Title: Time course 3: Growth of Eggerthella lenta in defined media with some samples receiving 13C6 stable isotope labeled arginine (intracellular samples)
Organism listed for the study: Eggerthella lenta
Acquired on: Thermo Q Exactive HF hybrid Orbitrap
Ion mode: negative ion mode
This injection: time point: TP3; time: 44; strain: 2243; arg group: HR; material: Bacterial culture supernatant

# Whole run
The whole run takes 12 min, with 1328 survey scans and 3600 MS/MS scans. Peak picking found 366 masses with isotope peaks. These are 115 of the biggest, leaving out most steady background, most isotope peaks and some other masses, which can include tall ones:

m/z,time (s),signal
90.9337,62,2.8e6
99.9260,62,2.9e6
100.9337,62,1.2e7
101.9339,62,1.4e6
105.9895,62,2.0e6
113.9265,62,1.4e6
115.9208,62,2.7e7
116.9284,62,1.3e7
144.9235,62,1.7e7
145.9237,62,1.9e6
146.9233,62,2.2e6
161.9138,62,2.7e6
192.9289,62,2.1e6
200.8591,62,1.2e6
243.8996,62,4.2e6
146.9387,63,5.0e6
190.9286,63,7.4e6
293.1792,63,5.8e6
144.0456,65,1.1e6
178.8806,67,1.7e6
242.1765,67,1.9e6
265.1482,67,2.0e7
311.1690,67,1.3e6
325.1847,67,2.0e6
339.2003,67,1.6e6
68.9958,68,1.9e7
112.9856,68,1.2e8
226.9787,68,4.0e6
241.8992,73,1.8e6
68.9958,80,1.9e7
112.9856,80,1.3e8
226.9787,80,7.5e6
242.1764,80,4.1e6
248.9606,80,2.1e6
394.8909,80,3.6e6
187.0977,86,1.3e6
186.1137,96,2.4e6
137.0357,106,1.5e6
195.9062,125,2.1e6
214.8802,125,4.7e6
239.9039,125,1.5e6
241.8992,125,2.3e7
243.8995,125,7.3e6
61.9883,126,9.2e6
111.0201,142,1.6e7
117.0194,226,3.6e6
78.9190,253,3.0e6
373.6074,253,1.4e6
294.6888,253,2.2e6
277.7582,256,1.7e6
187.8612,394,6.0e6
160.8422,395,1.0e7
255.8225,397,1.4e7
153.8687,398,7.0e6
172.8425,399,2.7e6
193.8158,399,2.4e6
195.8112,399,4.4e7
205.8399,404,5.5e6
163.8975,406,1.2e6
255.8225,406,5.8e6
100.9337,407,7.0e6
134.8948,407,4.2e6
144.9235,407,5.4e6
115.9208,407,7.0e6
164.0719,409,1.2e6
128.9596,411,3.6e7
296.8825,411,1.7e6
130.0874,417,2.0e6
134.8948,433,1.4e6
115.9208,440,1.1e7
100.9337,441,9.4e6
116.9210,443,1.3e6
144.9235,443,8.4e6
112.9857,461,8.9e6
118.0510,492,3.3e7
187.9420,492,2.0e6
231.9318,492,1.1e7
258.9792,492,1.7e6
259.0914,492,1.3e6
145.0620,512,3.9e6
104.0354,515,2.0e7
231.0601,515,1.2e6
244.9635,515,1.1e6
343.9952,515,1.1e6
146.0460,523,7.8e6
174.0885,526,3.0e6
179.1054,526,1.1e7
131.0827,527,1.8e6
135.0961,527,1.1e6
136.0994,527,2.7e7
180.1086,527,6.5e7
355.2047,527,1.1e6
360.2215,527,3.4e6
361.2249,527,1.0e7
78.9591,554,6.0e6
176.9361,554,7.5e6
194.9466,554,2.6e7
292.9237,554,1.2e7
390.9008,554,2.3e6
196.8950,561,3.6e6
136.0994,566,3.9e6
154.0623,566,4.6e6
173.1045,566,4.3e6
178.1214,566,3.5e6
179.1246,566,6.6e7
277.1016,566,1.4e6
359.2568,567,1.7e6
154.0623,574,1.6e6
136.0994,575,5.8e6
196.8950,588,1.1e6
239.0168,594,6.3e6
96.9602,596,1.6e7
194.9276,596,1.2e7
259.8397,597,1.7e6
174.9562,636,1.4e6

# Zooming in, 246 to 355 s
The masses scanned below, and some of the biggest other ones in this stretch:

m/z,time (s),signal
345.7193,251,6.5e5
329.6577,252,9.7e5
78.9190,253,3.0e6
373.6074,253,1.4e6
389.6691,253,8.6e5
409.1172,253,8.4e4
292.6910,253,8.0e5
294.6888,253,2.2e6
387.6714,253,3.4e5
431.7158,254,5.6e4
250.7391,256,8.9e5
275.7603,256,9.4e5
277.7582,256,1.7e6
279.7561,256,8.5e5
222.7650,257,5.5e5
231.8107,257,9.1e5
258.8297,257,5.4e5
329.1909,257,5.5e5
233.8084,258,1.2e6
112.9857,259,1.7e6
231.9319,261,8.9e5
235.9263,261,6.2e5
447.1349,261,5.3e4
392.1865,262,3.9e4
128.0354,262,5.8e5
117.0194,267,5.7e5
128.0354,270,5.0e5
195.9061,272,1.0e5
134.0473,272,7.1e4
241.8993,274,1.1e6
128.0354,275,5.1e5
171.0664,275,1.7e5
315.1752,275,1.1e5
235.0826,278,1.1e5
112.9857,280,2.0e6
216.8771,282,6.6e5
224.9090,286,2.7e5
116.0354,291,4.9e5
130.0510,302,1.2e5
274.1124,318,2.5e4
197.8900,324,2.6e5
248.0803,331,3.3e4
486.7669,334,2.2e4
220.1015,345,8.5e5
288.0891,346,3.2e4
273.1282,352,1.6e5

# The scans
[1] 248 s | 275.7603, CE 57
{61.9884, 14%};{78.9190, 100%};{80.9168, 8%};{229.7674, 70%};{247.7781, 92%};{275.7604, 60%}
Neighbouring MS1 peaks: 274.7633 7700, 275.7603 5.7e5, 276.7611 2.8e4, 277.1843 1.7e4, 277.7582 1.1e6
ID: Reads as inorganic or metal-containing ion.

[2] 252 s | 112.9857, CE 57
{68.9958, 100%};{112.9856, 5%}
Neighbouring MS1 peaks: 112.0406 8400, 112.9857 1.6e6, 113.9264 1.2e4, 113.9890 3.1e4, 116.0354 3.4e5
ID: Precursor loses CO2 to 68.9958. Tentatively Trifluoroacetic acid, O=C(O)C(F)(F)F (C2HF3O2, [M-H]-). Likely class: Carboxylic acids and derivatives. A better scan would help confirm this.
Structure candidates for C2HF3O2 [M-H]-, most likely first:
  Trifluoroacetic acid, O=C(O)C(F)(F)F: 0.64
  2,2-difluoro-2-hydroxyacetyl fluoride, O=C(F)C(O)(F)F: 0.03
  none of these: 0.33

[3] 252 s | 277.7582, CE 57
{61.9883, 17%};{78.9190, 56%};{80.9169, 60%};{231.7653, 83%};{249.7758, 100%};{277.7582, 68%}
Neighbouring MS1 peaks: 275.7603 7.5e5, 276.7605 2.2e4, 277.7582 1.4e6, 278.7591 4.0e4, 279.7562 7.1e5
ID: Reads as inorganic or metal-containing ion.

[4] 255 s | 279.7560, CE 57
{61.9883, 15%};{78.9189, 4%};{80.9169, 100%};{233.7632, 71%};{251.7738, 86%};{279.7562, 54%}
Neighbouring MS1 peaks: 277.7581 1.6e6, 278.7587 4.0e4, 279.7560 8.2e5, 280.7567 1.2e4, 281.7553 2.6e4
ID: Reads as inorganic or metal-containing ion.

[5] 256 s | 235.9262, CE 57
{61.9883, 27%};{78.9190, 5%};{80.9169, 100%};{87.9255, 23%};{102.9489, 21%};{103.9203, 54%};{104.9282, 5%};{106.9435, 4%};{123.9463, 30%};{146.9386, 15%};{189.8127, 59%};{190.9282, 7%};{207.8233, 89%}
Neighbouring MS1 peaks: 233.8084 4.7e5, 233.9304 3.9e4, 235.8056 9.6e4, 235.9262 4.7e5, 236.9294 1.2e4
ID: Reads as inorganic or metal-containing ion.

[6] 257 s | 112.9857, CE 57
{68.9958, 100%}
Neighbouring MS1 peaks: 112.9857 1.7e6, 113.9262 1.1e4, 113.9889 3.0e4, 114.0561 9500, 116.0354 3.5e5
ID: Precursor loses CO2 to 68.9958. Likely Trifluoroacetic acid, O=C(O)C(F)(F)F (C2HF3O2, [M-H]-). A better scan would help confirm this.
Structure candidates for C2HF3O2 [M-H]-, most likely first:
  Trifluoroacetic acid, O=C(O)C(F)(F)F: 0.76
  none of these: 0.24

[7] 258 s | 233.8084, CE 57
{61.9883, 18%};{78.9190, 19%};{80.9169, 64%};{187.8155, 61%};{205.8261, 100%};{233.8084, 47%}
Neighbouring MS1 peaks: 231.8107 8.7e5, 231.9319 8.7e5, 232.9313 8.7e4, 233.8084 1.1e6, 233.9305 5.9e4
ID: Reads as inorganic or metal-containing ion.

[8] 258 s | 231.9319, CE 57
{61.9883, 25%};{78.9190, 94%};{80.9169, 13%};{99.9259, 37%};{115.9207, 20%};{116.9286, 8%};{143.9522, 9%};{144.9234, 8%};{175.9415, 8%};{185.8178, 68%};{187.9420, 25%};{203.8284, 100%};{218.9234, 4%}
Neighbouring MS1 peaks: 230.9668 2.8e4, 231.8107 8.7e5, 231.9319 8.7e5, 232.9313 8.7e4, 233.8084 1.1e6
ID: Reads as inorganic or metal-containing ion. The spectrum may be mixed.

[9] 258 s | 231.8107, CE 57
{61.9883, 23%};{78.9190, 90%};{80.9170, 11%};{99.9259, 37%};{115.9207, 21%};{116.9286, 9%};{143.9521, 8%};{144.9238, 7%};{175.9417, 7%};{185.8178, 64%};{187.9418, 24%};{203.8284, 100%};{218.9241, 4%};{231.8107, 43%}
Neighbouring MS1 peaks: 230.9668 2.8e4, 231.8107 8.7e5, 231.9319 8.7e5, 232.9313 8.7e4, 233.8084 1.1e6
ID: Reads as inorganic or metal-containing ion. The spectrum may be mixed.

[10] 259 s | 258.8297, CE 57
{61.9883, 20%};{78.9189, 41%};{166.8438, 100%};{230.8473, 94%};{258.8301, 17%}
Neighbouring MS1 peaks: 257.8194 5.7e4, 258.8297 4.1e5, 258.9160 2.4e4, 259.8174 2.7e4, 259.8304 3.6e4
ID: Reads as inorganic or metal-containing ion.

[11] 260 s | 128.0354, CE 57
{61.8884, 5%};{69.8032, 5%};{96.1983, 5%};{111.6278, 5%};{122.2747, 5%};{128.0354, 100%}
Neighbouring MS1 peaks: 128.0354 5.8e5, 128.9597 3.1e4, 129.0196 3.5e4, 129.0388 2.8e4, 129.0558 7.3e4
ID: Composition C5H6NO3-; not identified further. A better scan would help confirm this.

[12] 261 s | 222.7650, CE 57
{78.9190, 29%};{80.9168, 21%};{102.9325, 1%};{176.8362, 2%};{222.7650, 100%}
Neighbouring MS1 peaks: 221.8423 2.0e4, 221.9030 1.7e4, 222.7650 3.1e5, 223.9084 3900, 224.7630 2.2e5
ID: Reads as inorganic or metal-containing ion. A better scan would help confirm this.

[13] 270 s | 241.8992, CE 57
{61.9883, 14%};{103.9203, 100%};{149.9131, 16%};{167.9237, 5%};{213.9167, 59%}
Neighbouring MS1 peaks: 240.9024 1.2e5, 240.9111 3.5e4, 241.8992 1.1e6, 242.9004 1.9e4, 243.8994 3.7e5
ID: Reads as inorganic or metal-containing ion.

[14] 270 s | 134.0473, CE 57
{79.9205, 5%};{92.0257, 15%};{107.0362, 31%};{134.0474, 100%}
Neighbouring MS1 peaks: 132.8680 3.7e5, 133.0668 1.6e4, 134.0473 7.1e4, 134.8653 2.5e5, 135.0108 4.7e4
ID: Assigned ions: 107.0362 C4H3N4-, 92.0257 C4H2N3-. Composition C5H4N5-; not identified further.

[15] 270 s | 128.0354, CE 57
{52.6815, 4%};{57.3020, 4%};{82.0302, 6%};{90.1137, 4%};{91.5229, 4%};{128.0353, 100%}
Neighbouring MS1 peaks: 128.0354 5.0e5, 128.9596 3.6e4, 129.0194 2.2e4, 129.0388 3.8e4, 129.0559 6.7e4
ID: Precursor loses CH2O2 to 82.0302. Composition C5H6NO3-; not identified further.

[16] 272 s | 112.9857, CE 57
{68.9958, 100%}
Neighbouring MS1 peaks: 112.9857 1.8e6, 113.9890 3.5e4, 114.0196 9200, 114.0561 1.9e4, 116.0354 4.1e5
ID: Precursor loses CO2 to 68.9958. Likely Trifluoroacetic acid, O=C(O)C(F)(F)F (C2HF3O2, [M-H]-). A better scan would help confirm this.
Structure candidates for C2HF3O2 [M-H]-, most likely first:
  Trifluoroacetic acid, O=C(O)C(F)(F)F: 0.76
  none of these: 0.24

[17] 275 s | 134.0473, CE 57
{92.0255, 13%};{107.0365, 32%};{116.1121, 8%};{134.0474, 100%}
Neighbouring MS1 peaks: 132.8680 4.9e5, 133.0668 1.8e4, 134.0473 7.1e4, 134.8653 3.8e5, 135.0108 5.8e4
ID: Peaks explained: 107.0365 C4H3N4-, 92.0255 C4H2N3-. Composition C5H4N5-; not identified further.

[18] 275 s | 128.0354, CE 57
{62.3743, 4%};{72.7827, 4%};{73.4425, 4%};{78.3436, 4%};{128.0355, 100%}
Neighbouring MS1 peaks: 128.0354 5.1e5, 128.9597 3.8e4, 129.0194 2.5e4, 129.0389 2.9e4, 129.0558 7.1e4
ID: Tentative composition C5H6NO3-. A better scan would help confirm this.

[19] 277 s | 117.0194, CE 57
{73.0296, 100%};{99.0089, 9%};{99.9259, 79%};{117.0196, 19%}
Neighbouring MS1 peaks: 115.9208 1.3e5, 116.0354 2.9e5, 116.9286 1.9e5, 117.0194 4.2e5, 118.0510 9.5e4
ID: Precursor loses CO2 to 73.0296. Peaks explained: 99.0089 C4H3O3-, 73.0296 C3H5O2-. Likely Succinic acid, O=C(O)CCC(=O)O (C4H6O4, [M-H]-).
Structure candidates for C4H6O4 [M-H]-, most likely first:
  Succinic acid, O=C(O)CCC(=O)O: 0.75
  none of these: 0.25

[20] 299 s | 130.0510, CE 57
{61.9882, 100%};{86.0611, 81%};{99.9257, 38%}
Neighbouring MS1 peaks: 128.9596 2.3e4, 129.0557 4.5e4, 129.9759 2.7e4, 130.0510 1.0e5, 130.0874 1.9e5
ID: Composition C5H8NO3-; not identified further.

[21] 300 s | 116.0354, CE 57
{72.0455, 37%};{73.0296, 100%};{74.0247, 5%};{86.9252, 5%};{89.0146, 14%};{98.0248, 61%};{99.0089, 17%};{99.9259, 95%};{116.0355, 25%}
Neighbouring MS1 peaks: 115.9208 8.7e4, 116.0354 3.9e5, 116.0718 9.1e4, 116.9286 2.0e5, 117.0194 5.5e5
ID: Assigned ions: 98.0248 C4H4NO2-, 73.0296 C3H5O2-. Composition C4H6NO3-; not identified further.

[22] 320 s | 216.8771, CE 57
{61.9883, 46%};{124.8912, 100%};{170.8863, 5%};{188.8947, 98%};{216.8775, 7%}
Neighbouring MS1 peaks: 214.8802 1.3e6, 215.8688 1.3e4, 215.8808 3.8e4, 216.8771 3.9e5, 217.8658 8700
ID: Reads as inorganic or metal-containing ion.

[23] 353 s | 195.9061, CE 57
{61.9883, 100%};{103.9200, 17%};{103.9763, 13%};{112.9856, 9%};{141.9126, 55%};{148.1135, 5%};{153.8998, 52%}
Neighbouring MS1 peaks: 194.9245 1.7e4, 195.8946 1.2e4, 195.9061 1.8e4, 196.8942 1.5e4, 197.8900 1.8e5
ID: Reads as inorganic or metal-containing ion.

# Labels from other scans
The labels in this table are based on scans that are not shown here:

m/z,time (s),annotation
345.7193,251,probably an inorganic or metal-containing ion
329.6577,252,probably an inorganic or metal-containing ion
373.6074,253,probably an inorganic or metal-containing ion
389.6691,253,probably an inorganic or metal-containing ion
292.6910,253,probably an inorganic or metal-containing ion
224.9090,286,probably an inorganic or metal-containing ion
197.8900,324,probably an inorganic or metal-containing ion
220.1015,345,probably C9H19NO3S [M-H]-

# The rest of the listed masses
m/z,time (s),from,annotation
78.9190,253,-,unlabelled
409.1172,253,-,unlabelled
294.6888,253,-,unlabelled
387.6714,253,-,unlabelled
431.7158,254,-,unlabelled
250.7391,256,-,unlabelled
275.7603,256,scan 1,probably an inorganic or metal-containing ion
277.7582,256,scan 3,probably an inorganic or metal-containing ion
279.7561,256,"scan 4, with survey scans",probably an isotope peak of 277.7582
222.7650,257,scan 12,probably an inorganic or metal-containing ion
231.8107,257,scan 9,probably an inorganic or metal-containing ion
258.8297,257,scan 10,probably an inorganic or metal-containing ion
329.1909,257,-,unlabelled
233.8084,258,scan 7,probably an inorganic or metal-containing ion
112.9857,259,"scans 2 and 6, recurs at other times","likely Trifluoroacetic acid, C2HF3O2 [M-H]-, usually a lab contaminant (perhaps background, or a peak's tail)"
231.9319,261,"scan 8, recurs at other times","probably an inorganic or metal-containing ion (perhaps background, or a peak's tail)"
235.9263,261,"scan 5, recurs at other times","probably an inorganic or metal-containing ion (perhaps background, or a peak's tail)"
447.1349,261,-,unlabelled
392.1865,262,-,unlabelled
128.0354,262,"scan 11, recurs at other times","probably C5H6NO3- (perhaps background, or a peak's tail)"
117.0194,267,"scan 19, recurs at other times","likely Succinic acid, C4H6O4 [M-H]- (perhaps background, or a peak's tail)"
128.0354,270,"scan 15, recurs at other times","probably C5H6NO3- (perhaps background, or a peak's tail)"
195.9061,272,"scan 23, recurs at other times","probably an inorganic or metal-containing ion (perhaps background, or a peak's tail)"
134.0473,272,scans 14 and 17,C5H4N5-
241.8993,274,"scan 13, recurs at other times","probably an inorganic or metal-containing ion (perhaps background, or a peak's tail)"
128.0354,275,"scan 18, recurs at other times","tentatively C5H6NO3- (perhaps background, or a peak's tail)"
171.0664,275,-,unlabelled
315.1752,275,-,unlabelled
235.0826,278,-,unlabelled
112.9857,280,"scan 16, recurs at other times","likely Trifluoroacetic acid, C2HF3O2 [M-H]-, usually a lab contaminant (perhaps background, or a peak's tail)"
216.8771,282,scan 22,probably an inorganic or metal-containing ion
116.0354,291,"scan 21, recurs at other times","C4H6NO3- (perhaps background, or a peak's tail)"
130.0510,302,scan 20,C5H8NO3-
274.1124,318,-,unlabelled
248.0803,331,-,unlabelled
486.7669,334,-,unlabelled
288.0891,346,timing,probably [M-H+HCOONa]- of the molecule that gives 220.1015 (C9H19NO3S)
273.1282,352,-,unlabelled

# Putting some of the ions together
- At 345 s, 2 masses probably come from one molecule, C9H19NO3S: 220.1015 [M-H]- and 288.0891 [M-H+HCOONa]-.